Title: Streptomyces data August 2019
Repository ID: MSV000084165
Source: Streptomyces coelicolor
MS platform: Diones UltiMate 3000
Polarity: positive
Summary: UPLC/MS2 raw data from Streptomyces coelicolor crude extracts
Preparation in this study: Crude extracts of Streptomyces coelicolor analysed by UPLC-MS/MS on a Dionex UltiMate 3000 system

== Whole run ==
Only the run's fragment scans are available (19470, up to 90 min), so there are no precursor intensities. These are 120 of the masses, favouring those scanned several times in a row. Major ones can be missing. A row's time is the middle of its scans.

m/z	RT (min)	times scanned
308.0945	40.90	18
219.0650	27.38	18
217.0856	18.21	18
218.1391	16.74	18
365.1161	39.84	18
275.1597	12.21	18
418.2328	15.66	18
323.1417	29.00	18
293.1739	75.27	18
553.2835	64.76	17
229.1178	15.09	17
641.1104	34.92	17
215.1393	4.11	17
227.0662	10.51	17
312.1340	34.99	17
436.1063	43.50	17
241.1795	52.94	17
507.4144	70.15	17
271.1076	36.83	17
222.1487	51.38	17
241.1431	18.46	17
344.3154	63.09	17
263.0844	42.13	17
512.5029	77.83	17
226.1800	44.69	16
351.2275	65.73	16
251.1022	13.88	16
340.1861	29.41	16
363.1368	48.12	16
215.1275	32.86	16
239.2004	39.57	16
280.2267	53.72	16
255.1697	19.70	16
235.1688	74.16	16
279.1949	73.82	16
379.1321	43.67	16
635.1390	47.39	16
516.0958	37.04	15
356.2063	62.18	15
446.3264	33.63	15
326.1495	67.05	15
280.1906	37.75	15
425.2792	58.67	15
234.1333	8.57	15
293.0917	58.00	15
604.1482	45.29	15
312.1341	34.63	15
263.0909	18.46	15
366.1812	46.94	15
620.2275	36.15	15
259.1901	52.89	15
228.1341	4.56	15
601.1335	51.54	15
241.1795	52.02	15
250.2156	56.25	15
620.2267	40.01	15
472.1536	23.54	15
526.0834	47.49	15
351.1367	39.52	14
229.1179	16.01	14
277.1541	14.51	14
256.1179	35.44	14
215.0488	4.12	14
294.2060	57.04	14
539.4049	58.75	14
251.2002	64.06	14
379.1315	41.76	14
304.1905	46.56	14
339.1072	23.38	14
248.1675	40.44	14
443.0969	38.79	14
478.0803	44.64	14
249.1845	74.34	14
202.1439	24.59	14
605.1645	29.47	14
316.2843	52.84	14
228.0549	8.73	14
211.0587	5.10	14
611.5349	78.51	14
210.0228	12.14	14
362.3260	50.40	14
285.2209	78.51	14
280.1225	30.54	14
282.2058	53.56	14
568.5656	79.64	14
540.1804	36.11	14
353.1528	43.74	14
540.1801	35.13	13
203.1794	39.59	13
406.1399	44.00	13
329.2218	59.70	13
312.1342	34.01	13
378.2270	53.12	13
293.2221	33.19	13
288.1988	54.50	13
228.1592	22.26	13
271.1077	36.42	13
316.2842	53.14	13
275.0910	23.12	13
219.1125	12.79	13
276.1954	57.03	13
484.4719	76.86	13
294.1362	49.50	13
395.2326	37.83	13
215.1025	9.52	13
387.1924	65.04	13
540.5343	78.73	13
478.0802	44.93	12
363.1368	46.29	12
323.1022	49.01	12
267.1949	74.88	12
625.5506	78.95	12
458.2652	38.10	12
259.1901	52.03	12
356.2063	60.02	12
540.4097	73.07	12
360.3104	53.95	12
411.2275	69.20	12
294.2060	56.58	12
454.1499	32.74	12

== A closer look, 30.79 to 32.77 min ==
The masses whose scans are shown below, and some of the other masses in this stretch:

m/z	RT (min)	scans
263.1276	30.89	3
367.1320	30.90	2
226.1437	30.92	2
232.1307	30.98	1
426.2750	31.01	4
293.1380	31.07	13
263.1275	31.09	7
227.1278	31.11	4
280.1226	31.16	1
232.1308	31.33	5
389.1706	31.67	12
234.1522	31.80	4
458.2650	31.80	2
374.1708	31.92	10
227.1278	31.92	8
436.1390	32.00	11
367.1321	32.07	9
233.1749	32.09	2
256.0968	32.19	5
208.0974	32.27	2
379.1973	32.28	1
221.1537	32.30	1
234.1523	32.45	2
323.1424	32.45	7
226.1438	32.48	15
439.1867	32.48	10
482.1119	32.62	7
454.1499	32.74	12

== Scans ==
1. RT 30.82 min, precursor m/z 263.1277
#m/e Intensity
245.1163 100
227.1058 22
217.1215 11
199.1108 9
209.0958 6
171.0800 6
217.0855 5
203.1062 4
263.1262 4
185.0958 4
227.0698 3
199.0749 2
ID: Likely formula C15H18O4 ([M+H]+, ion C15H19O4+). Confidence 0.97.
Fragment ions:
m/z 263.1262 C15H19O4+ precursor
m/z 245.1163 C15H17O3+ loss of H2O
m/z 227.1058 C15H15O2+ loss of 2 H2O
m/z 217.1215 C14H17O2+ loss of CH2O2
m/z 217.0855 C13H13O3+ loss of C2H6O
m/z 209.0958 C15H13O+ loss of 3 H2O
m/z 203.1062 C13H15O2+ loss of C2H4O2
m/z 199.1108 C14H15O+ loss of CH2O2 + H2O
m/z 171.0800 C12H11O+ loss of C3H8O3

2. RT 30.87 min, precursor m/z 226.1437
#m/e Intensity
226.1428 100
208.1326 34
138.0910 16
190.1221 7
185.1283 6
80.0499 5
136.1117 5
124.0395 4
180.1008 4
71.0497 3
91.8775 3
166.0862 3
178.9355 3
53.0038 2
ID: Likely formula C12H19NO3 ([M+H]+, ion C12H20NO3+). Confidence 0.94.
Fragment ions:
m/z 226.1428 C12H20NO3+ precursor
m/z 208.1326 C12H18NO2+ loss of H2O
m/z 190.1221 C12H16NO+ loss of 2 H2O
m/z 180.1008 C10H14NO2+ loss of C2H6O
m/z 166.0862 C9H12NO2+ loss of C3H8O
m/z 138.0910 C8H12NO+ loss of C4H8O2
m/z 136.1117 C9H14N+ loss of C3H6O3
m/z 124.0395 C6H6NO2+ loss of C6H14O
m/z 80.0499 C5H6N+ loss of C7H14O3
m/z 71.0497 C4H7O+ loss of C8H13NO2

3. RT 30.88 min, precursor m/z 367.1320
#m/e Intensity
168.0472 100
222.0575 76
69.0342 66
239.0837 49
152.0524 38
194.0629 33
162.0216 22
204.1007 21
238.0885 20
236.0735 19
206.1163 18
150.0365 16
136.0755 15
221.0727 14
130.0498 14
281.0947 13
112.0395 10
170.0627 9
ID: Likely formula C17H22N2O5S ([M+H]+, ion C17H23N2O5S+). Confidence 0.91.
Fragment ions:
m/z 281.0947 C13H17N2O3S+ loss of C4H6O2
m/z 239.0837 C11H15N2O2S+ loss of C6H8O3
m/z 238.0885 C12H16NO2S+ loss of C5H7NO3
m/z 236.0735 C12H14NO2S+ loss of C5H9NO3
m/z 222.0575 C11H12NO2S+ loss of C6H11NO3
m/z 221.0727 C11H13N2OS+ loss of C6H10O4
m/z 206.1163 C12H16NO2+ loss of C5H7NO3S
m/z 204.1007 C12H14NO2+ loss of C5H9NO3S
m/z 194.0629 C10H12NOS+ loss of C7H11NO4
m/z 170.0627 C8H12NOS+ loss of C9H11NO4
m/z 168.0472 C8H10NOS+ loss of C9H13NO4
m/z 162.0216 C5H8NO3S+
m/z 152.0524 C8H10NS+
m/z 150.0365 C8H8NS+
m/z 136.0755 C8H10NO+
m/z 130.0498 C5H8NO3+
m/z 112.0395 C5H6NO2+
m/z 69.0342 C4H5O+

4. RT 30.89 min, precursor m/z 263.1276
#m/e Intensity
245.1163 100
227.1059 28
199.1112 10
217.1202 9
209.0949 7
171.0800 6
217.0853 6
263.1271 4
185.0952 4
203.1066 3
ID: Likely formula C15H18O4 ([M+H]+, ion C15H19O4+). Confidence 0.97.
Fragment ions:
m/z 263.1271 C15H19O4+ precursor
m/z 245.1163 C15H17O3+ loss of H2O
m/z 227.1059 C15H15O2+ loss of 2 H2O
m/z 217.0853 C13H13O3+ loss of C2H6O
m/z 209.0949 C15H13O+ loss of 3 H2O
m/z 199.1112 C14H15O+ loss of CH2O2 + H2O
m/z 171.0800 C12H11O+ loss of C3H8O3

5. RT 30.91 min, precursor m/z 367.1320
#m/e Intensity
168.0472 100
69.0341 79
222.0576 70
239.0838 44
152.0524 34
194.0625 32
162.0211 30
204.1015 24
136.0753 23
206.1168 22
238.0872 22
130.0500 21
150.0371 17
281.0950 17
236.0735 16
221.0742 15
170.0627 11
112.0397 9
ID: Likely formula C17H22N2O5S ([M+H]+, ion C17H23N2O5S+). Confidence 0.90. Class: Carboxylic acids and derivatives.
Fragment ions:
m/z 281.0950 C13H17N2O3S+ loss of C4H6O2
m/z 239.0838 C11H15N2O2S+ loss of C6H8O3
m/z 238.0872 C15H12NO2+
m/z 236.0735 C12H14NO2S+ loss of C5H9NO3
m/z 222.0576 C11H12NO2S+ loss of C6H11NO3
m/z 221.0742 C11H13N2OS+ loss of C6H10O4
m/z 206.1168 C12H16NO2+ loss of C5H7NO3S
m/z 204.1015 C12H14NO2+ loss of C5H9NO3S
m/z 194.0625 C10H12NOS+ loss of C7H11NO4
m/z 170.0627 C8H12NOS+ loss of C9H11NO4
m/z 168.0472 C8H10NOS+ loss of C9H13NO4
m/z 162.0211 C5H8NO3S+
m/z 152.0524 C8H10NS+
m/z 150.0371 C8H8NS+
m/z 136.0753 C8H10NO+
m/z 130.0500 C5H8NO3+
m/z 112.0397 C5H6NO2+
m/z 69.0341 C4H5O+

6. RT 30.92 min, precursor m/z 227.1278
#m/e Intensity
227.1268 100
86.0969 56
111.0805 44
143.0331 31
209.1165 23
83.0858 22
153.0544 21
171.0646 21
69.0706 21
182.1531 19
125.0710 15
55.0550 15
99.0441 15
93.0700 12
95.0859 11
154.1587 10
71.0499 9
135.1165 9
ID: Precursor loses H2O to 209.1165, C4H8 to 171.0646, C5H8O4 to 95.0859. By mass alone: 135.1165 C10H15+, 111.0805 C7H11O+, 95.0859 C7H11+, 93.0700 C7H9+, 86.0969 C5H12N+, 83.0858 C6H11+, 71.0499 C4H7O+, 69.0706 C5H9+, 55.0550 C4H7+.

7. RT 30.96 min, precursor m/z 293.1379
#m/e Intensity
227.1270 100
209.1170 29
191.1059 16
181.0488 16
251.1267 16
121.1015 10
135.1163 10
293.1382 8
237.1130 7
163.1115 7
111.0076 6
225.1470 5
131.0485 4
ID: Likely formula C16H20O5 ([M+H]+, ion C16H21O5+). Confidence 0.87.
Fragment ions:
m/z 293.1382 C16H21O5+ precursor
m/z 251.1267 C14H19O4+ loss of C2H2O
m/z 237.1130 C13H17O4+ loss of C3H4O
m/z 227.1270 C12H19O4+ loss of C4H2O
m/z 209.1170 C12H17O3+ loss of C4H4O2
m/z 191.1059 C12H15O2+ loss of C4H6O3
m/z 181.0488 C9H9O4+ loss of C7H12O
m/z 163.1115 C11H15O+ loss of C5H6O4
m/z 135.1163 C10H15+ loss of C6H6O5
m/z 131.0485 C9H7O+ loss of C7H14O4
m/z 121.1015 C9H13+ loss of C7H8O5
m/z 111.0076 C5H3O3+ loss of C11H18O2

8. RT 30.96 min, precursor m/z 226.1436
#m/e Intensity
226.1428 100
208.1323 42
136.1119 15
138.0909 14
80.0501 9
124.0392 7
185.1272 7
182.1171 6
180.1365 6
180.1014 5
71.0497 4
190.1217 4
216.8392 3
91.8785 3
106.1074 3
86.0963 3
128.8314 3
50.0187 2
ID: Likely formula C12H19NO3 ([M+H]+, ion C12H20NO3+). A better scan would help confirm this. Confidence 0.84.
Fragment ions:
m/z 226.1428 C12H20NO3+ precursor
m/z 208.1323 C12H18NO2+ loss of H2O
m/z 190.1217 C12H16NO+ loss of 2 H2O
m/z 182.1171 C10H16NO2+ loss of C2H4O
m/z 180.1014 C10H14NO2+ loss of C2H6O
m/z 138.0909 C8H12NO+ loss of C4H8O2
m/z 136.1119 C9H14N+ loss of C3H6O3
m/z 124.0392 C6H6NO2+ loss of C6H14O
m/z 86.0963 C5H12N+ loss of C7H8O3
m/z 80.0501 C5H6N+ loss of C7H14O3
m/z 71.0497 C4H7O+ loss of C8H13NO2

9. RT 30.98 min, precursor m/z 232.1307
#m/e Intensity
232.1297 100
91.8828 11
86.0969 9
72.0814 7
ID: Ion formula probably C12H19NNaO2+. Confidence 0.51.
Possible structures for C12H19NO2 [M+Na]+ (probability):
N,N-Dimethylhomoveratrylamine, COc1ccc(CCN(C)C)cc1OC, p=37%
2-(2-methoxy-4-methylphenoxy)-N,N-dimethylethanamine, COc1cc(C)ccc1OCCN(C)C, p=4%
other, p=59%
Fragment ions:
m/z 232.1297 C12H19NNaO2+ precursor
m/z 86.0969 C5H12N+ loss of C7H7NaO2
m/z 72.0814 C4H10N+ loss of C8H9NaO2

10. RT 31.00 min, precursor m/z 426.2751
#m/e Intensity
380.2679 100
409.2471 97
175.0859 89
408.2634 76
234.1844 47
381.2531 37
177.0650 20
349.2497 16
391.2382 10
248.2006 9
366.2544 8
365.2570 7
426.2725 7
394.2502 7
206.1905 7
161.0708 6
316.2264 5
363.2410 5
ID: Composition C25H36N3O3+; not identified further. Confidence 1.00.
Fragment ions:
m/z 426.2725 C25H36N3O3+ precursor
m/z 409.2471 C25H33N2O3+ loss of NH3
m/z 408.2634 C25H34N3O2+ loss of H2O
m/z 394.2502 C24H32N3O2+ loss of CH4O
m/z 391.2382 C25H31N2O2+ loss of H2O + NH3
m/z 381.2531 C24H33N2O2+ loss of CH3NO
m/z 380.2679 C24H34N3O+ loss of CH2O2
m/z 365.2570 C24H33N2O+ loss of CH3NO2
m/z 363.2410 C24H31N2O+ loss of CH5NO2
m/z 316.2264 C20H30NO2+ loss of C5H6N2O
m/z 248.2006 C16H26NO+ loss of C9H10N2O2
m/z 234.1844 C15H24NO+ loss of C10H12N2O2
m/z 206.1905 C14H24N+
m/z 177.0650 C9H9N2O2+
m/z 175.0859 C10H11N2O+
m/z 161.0708 C9H9N2O+

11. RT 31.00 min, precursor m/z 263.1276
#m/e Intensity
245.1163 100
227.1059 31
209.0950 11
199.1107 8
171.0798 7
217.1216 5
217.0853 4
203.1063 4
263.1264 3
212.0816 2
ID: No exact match. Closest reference: Lactucin, C=C1C(=O)OC2C3C(CO)=CC(=O)C3=C(C)CC(O)C12 ([M+H]+ 277.1071), shifted by -13.9793 (+H2 -O). That gives C15H18O4 ([M+H]+). The formula is firmer than the structure.
Fragment ions:
m/z 263.1264 C15H19O4+ precursor
m/z 245.1163 C15H17O3+ loss of H2O
m/z 227.1059 C15H15O2+ loss of 2 H2O
m/z 217.1216 C14H17O2+ loss of CH2O2
m/z 209.0950 C15H13O+ loss of 3 H2O
m/z 203.1063 C13H15O2+ loss of C2H4O2
m/z 199.1107 C14H15O+ loss of CH2O2 + H2O
m/z 171.0798 C12H11O+ loss of C3H8O3

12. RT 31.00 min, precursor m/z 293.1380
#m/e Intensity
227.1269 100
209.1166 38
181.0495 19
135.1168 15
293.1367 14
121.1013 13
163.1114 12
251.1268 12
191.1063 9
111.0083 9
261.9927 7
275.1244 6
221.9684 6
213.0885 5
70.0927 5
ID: Likely formula C16H20O5 ([M+H]+, ion C16H21O5+). Confidence 0.87.
Fragment ions:
m/z 293.1367 C16H21O5+ precursor
m/z 251.1268 C14H19O4+ loss of C2H2O
m/z 227.1269 C12H19O4+ loss of C4H2O
m/z 209.1166 C12H17O3+ loss of C4H4O2
m/z 191.1063 C12H15O2+ loss of C4H6O3
m/z 181.0495 C9H9O4+ loss of C7H12O
m/z 163.1114 C11H15O+ loss of C5H6O4
m/z 135.1168 C10H15+ loss of C6H6O5
m/z 121.1013 C9H13+ loss of C7H8O5
m/z 111.0083 C5H3O3+ loss of C11H18O2

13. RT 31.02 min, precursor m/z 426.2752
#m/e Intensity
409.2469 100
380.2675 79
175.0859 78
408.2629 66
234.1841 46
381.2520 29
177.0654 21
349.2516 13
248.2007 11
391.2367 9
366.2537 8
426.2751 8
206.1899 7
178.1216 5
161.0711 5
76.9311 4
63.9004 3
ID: Composition C25H36N3O3+; not identified further. Confidence 1.00.
Fragment ions:
m/z 426.2751 C25H36N3O3+ precursor
m/z 409.2469 C25H33N2O3+ loss of NH3
m/z 408.2629 C25H34N3O2+ loss of H2O
m/z 391.2367 C25H31N2O2+ loss of H2O + NH3
m/z 381.2520 C24H33N2O2+ loss of CH3NO
m/z 380.2675 C24H34N3O+ loss of CH2O2
m/z 366.2537 C23H32N3O+ loss of C2H4O2
m/z 248.2007 C16H26NO+ loss of C9H10N2O2
m/z 234.1841 C15H24NO+ loss of C10H12N2O2
m/z 206.1899 C14H24N+
m/z 178.1216 C11H16NO+
m/z 177.0654 C9H9N2O2+
m/z 175.0859 C10H11N2O+
m/z 161.0711 C9H9N2O+

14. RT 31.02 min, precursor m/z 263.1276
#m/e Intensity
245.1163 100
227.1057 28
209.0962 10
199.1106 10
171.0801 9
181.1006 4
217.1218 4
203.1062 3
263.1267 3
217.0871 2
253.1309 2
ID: Likely formula C15H18O4 ([M+H]+, ion C15H19O4+). Confidence 0.96.
Fragment ions:
m/z 263.1267 C15H19O4+ precursor
m/z 245.1163 C15H17O3+ loss of H2O
m/z 227.1057 C15H15O2+ loss of 2 H2O
m/z 209.0962 C15H13O+ loss of 3 H2O
m/z 199.1106 C14H15O+ loss of CH2O2 + H2O
m/z 171.0801 C12H11O+ loss of C3H8O3

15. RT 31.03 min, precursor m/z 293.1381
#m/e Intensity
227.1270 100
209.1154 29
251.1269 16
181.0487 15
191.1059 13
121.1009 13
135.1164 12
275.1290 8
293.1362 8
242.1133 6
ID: Likely formula C16H20O5 ([M+H]+, ion C16H21O5+). Confidence 0.87.
Fragment ions:
m/z 293.1362 C16H21O5+ precursor
m/z 251.1269 C14H19O4+ loss of C2H2O
m/z 227.1270 C12H19O4+ loss of C4H2O
m/z 209.1154 C12H17O3+ loss of C4H4O2
m/z 191.1059 C12H15O2+ loss of C4H6O3
m/z 181.0487 C9H9O4+ loss of C7H12O
m/z 135.1164 C10H15+ loss of C6H6O5
m/z 121.1009 C9H13+ loss of C7H8O5

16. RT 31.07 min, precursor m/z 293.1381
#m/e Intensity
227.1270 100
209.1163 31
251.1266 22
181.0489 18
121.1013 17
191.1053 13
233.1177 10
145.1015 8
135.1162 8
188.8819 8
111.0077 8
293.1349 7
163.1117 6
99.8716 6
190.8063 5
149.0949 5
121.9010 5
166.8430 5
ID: Likely formula C16H20O5 ([M+H]+, ion C16H21O5+). Confidence 0.87.
Fragment ions:
m/z 293.1349 C16H21O5+ precursor
m/z 251.1266 C14H19O4+ loss of C2H2O
m/z 233.1177 C14H17O3+ loss of C2H4O2
m/z 227.1270 C12H19O4+ loss of C4H2O
m/z 209.1163 C12H17O3+ loss of C4H4O2
m/z 191.1053 C12H15O2+ loss of C4H6O3
m/z 181.0489 C9H9O4+ loss of C7H12O
m/z 163.1117 C11H15O+ loss of C5H6O4
m/z 149.0949 C10H13O+ loss of C6H8O4
m/z 145.1015 C11H13+ loss of C5H8O5
m/z 135.1162 C10H15+ loss of C6H6O5
m/z 121.1013 C9H13+ loss of C7H8O5
m/z 111.0077 C5H3O3+ loss of C11H18O2

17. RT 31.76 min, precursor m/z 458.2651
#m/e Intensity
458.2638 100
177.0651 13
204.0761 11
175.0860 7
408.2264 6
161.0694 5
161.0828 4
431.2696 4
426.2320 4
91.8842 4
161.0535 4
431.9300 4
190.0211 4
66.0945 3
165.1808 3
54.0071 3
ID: Ion formula probably C25H36N3O5+. A better scan would help confirm this. Confidence 0.65.
Fragment ions:
m/z 458.2638 C25H36N3O5+ precursor
m/z 408.2264 C24H30N3O3+
m/z 204.0761 C10H10N3O2+
m/z 177.0651 C9H9N2O2+
m/z 175.0860 C10H11N2O+
m/z 161.0828 C10H11NO+•
m/z 161.0694 C9H9N2O+

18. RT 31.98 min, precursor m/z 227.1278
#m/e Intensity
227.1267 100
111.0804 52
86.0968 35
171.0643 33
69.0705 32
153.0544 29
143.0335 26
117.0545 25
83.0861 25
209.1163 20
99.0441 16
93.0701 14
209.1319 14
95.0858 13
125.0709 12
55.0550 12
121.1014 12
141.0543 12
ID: Precursor loses H2O to 209.1163, C4H8 to 171.0643, C5H8O4 to 95.0858. By mass alone: 121.1014 C9H13+, 117.0545 C5H9O3+, 99.0441 C5H7O2+, 95.0858 C7H11+, 93.0701 C7H9+, 86.0968 C5H12N+, 83.0861 C6H11+, 69.0705 C5H9+, 55.0550 C4H7+.

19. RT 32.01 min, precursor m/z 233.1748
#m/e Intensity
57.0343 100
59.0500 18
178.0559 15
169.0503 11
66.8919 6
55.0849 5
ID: Ion formula probably C12H25O4+. Confidence 0.88.
Fragment ions:
m/z 59.0500 C3H7O+ loss of C9H18O3
m/z 57.0343 C3H5O+ loss of C9H20O3

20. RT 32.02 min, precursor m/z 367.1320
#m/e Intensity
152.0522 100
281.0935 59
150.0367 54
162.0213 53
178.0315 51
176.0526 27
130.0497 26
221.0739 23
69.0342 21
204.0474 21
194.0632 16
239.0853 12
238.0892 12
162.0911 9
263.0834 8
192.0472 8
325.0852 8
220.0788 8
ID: Likely formula C17H22N2O5S ([M+H]+, ion C17H23N2O5S+). Confidence 0.84.
Fragment ions:
m/z 325.0852 C14H17N2O5S+ loss of C3H6
m/z 281.0935 C13H17N2O3S+ loss of C4H6O2
m/z 263.0834 C13H15N2O2S+ loss of C4H8O3
m/z 239.0853 C11H15N2O2S+ loss of C6H8O3
m/z 238.0892 C12H16NO2S+ loss of C5H7NO3
m/z 221.0739 C11H13N2OS+ loss of C6H10O4
m/z 220.0788 C12H14NOS+ loss of C5H9NO4
m/z 204.0474 C11H10NOS+ loss of C6H13NO4
m/z 194.0632 C10H12NOS+ loss of C7H11NO4
m/z 192.0472 C10H10NOS+ loss of C7H13NO4
m/z 178.0315 C9H8NOS+ loss of C8H15NO4
m/z 176.0526 C10H10NS+ loss of C7H13NO5
m/z 162.0911 C10H12NO+
m/z 162.0213 C5H8NO3S+
m/z 152.0522 C8H10NS+
m/z 150.0367 C8H8NS+
m/z 130.0497 C5H8NO3+
m/z 69.0342 C4H5O+

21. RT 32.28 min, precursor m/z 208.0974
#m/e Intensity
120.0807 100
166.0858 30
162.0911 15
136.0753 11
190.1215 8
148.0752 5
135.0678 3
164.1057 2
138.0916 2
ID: [M+H]+ of C11H13NO3; probably N-acetylphenylalanine, CC(=O)NC(Cc1ccccc1)C(=O)O or a near isomer. Confidence 0.74.
Possible structures for C11H13NO3 [M+H]+ (probability):
N-acetylphenylalanine, CC(=O)NC(Cc1ccccc1)C(=O)O, p=46%
other, p=54%
Fragment ions:
m/z 166.0858 C9H12NO2+ loss of C2H2O
m/z 162.0911 C10H12NO+ loss of CH2O2
m/z 148.0752 C9H10NO+ loss of C2H4O2
m/z 136.0753 C8H10NO+ loss of C3H4O2
m/z 120.0807 C8H10N+ loss of C3H4O3

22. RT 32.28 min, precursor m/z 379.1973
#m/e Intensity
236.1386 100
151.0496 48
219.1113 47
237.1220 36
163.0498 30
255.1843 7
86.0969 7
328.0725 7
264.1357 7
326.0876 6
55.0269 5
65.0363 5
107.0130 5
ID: Formula candidates: C18H27N4O5+ 0.11. By mass alone: 86.0969 C5H12N+.

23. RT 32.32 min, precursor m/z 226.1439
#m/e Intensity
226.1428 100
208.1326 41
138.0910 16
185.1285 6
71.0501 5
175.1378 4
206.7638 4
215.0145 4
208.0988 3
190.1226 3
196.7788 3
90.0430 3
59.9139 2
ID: Likely formula C12H19NO3 ([M+H]+, ion C12H20NO3+). A better scan would help confirm this. Confidence 0.85.
Fragment ions:
m/z 226.1428 C12H20NO3+ precursor
m/z 208.1326 C12H18NO2+ loss of H2O
m/z 190.1226 C12H16NO+ loss of 2 H2O
m/z 138.0910 C8H12NO+ loss of C4H8O2

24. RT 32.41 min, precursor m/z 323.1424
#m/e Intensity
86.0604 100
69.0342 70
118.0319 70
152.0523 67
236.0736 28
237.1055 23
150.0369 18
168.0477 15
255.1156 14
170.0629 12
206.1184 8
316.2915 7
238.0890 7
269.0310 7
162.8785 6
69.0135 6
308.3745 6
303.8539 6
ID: Ion formula probably C16H23N2O3S+. Confidence 0.85.
Fragment ions:
m/z 255.1156 C12H19N2O2S+ loss of C4H4O
m/z 238.0890 C12H16NO2S+ loss of C4H7NO
m/z 237.1055 C12H17N2OS+ loss of C4H6O2
m/z 236.0736 C12H14NO2S+ loss of C4H9NO
m/z 170.0629 C8H12NOS+ loss of C8H11NO2
m/z 168.0477 C8H10NOS+ loss of C8H13NO2
m/z 152.0523 C8H10NS+ loss of C8H13NO3
m/z 150.0369 C8H8NS+ loss of C8H15NO3
m/z 118.0319 C4H8NOS+
m/z 86.0604 C4H8NO+
m/z 69.0342 C4H5O+

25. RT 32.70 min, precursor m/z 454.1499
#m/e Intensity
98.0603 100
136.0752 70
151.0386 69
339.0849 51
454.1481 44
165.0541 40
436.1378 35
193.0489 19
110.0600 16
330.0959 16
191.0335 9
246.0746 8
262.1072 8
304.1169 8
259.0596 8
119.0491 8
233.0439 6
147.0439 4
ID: Formula candidates: C24H24NO8+ 0.84. Assuming C24H24NO8+: fragments: 436.1378 C24H22NO7+, 339.0849 C19H15O6+, 330.0959 C17H16NO6+, 304.1169 C16H18NO5+, 262.1072 C14H16NO4+, 259.0596 C14H11O5+, 246.0746 C13H12NO4+, 233.0439 C12H9O5+, 193.0489 C10H9O4+, 191.0335 C10H7O4+, 165.0541 C9H9O3+, 151.0386 C8H7O3+, 136.0752 C8H10NO+, 119.0491 C8H7O+, 110.0600 C6H8NO+, 98.0603 C5H8NO+. Precursor loses H2O to 436.1378.

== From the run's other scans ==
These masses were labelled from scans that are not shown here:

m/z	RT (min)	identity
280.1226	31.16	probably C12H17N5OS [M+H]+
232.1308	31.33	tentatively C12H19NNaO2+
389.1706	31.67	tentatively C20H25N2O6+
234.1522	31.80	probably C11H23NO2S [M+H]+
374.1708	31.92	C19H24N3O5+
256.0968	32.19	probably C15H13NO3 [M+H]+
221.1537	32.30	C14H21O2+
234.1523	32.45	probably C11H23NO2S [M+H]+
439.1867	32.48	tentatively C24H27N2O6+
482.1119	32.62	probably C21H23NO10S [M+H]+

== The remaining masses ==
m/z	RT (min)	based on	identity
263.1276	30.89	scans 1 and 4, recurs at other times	probably C15H18O4 [M+H]+ (perhaps background, or a peak's tail)
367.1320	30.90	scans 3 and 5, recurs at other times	probably C17H22N2O5S [M+H]+ (perhaps background, or a peak's tail)
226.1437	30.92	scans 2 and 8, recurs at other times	probably C12H19NO3 [M+H]+ (perhaps background, or a peak's tail)
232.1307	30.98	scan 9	tentatively C12H19NNaO2+
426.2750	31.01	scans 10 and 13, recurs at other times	C25H36N3O3+ (perhaps background, or a peak's tail)
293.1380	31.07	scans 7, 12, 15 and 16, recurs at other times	probably C16H20O5 [M+H]+ (perhaps background, or a peak's tail)
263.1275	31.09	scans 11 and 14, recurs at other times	probably C15H18O4 [M+H]+ (perhaps background, or a peak's tail)
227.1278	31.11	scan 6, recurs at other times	not assigned (perhaps background, or a peak's tail)
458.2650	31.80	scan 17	tentatively C25H36N3O5+
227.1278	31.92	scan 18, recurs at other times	not assigned (perhaps background, or a peak's tail)
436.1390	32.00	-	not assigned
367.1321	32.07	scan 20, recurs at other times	probably C17H22N2O5S [M+H]+ (perhaps background, or a peak's tail)
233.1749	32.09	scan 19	tentatively C12H25O4+
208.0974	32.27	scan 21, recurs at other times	likely N-acetylphenylalanine or an isomer, C11H13NO3 [M+H]+ (perhaps background, or a peak's tail)
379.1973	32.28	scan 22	not assigned
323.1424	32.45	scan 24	tentatively C16H23N2O3S+
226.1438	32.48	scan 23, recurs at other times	probably C12H19NO3 [M+H]+ (perhaps background, or a peak's tail)
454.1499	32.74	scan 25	not assigned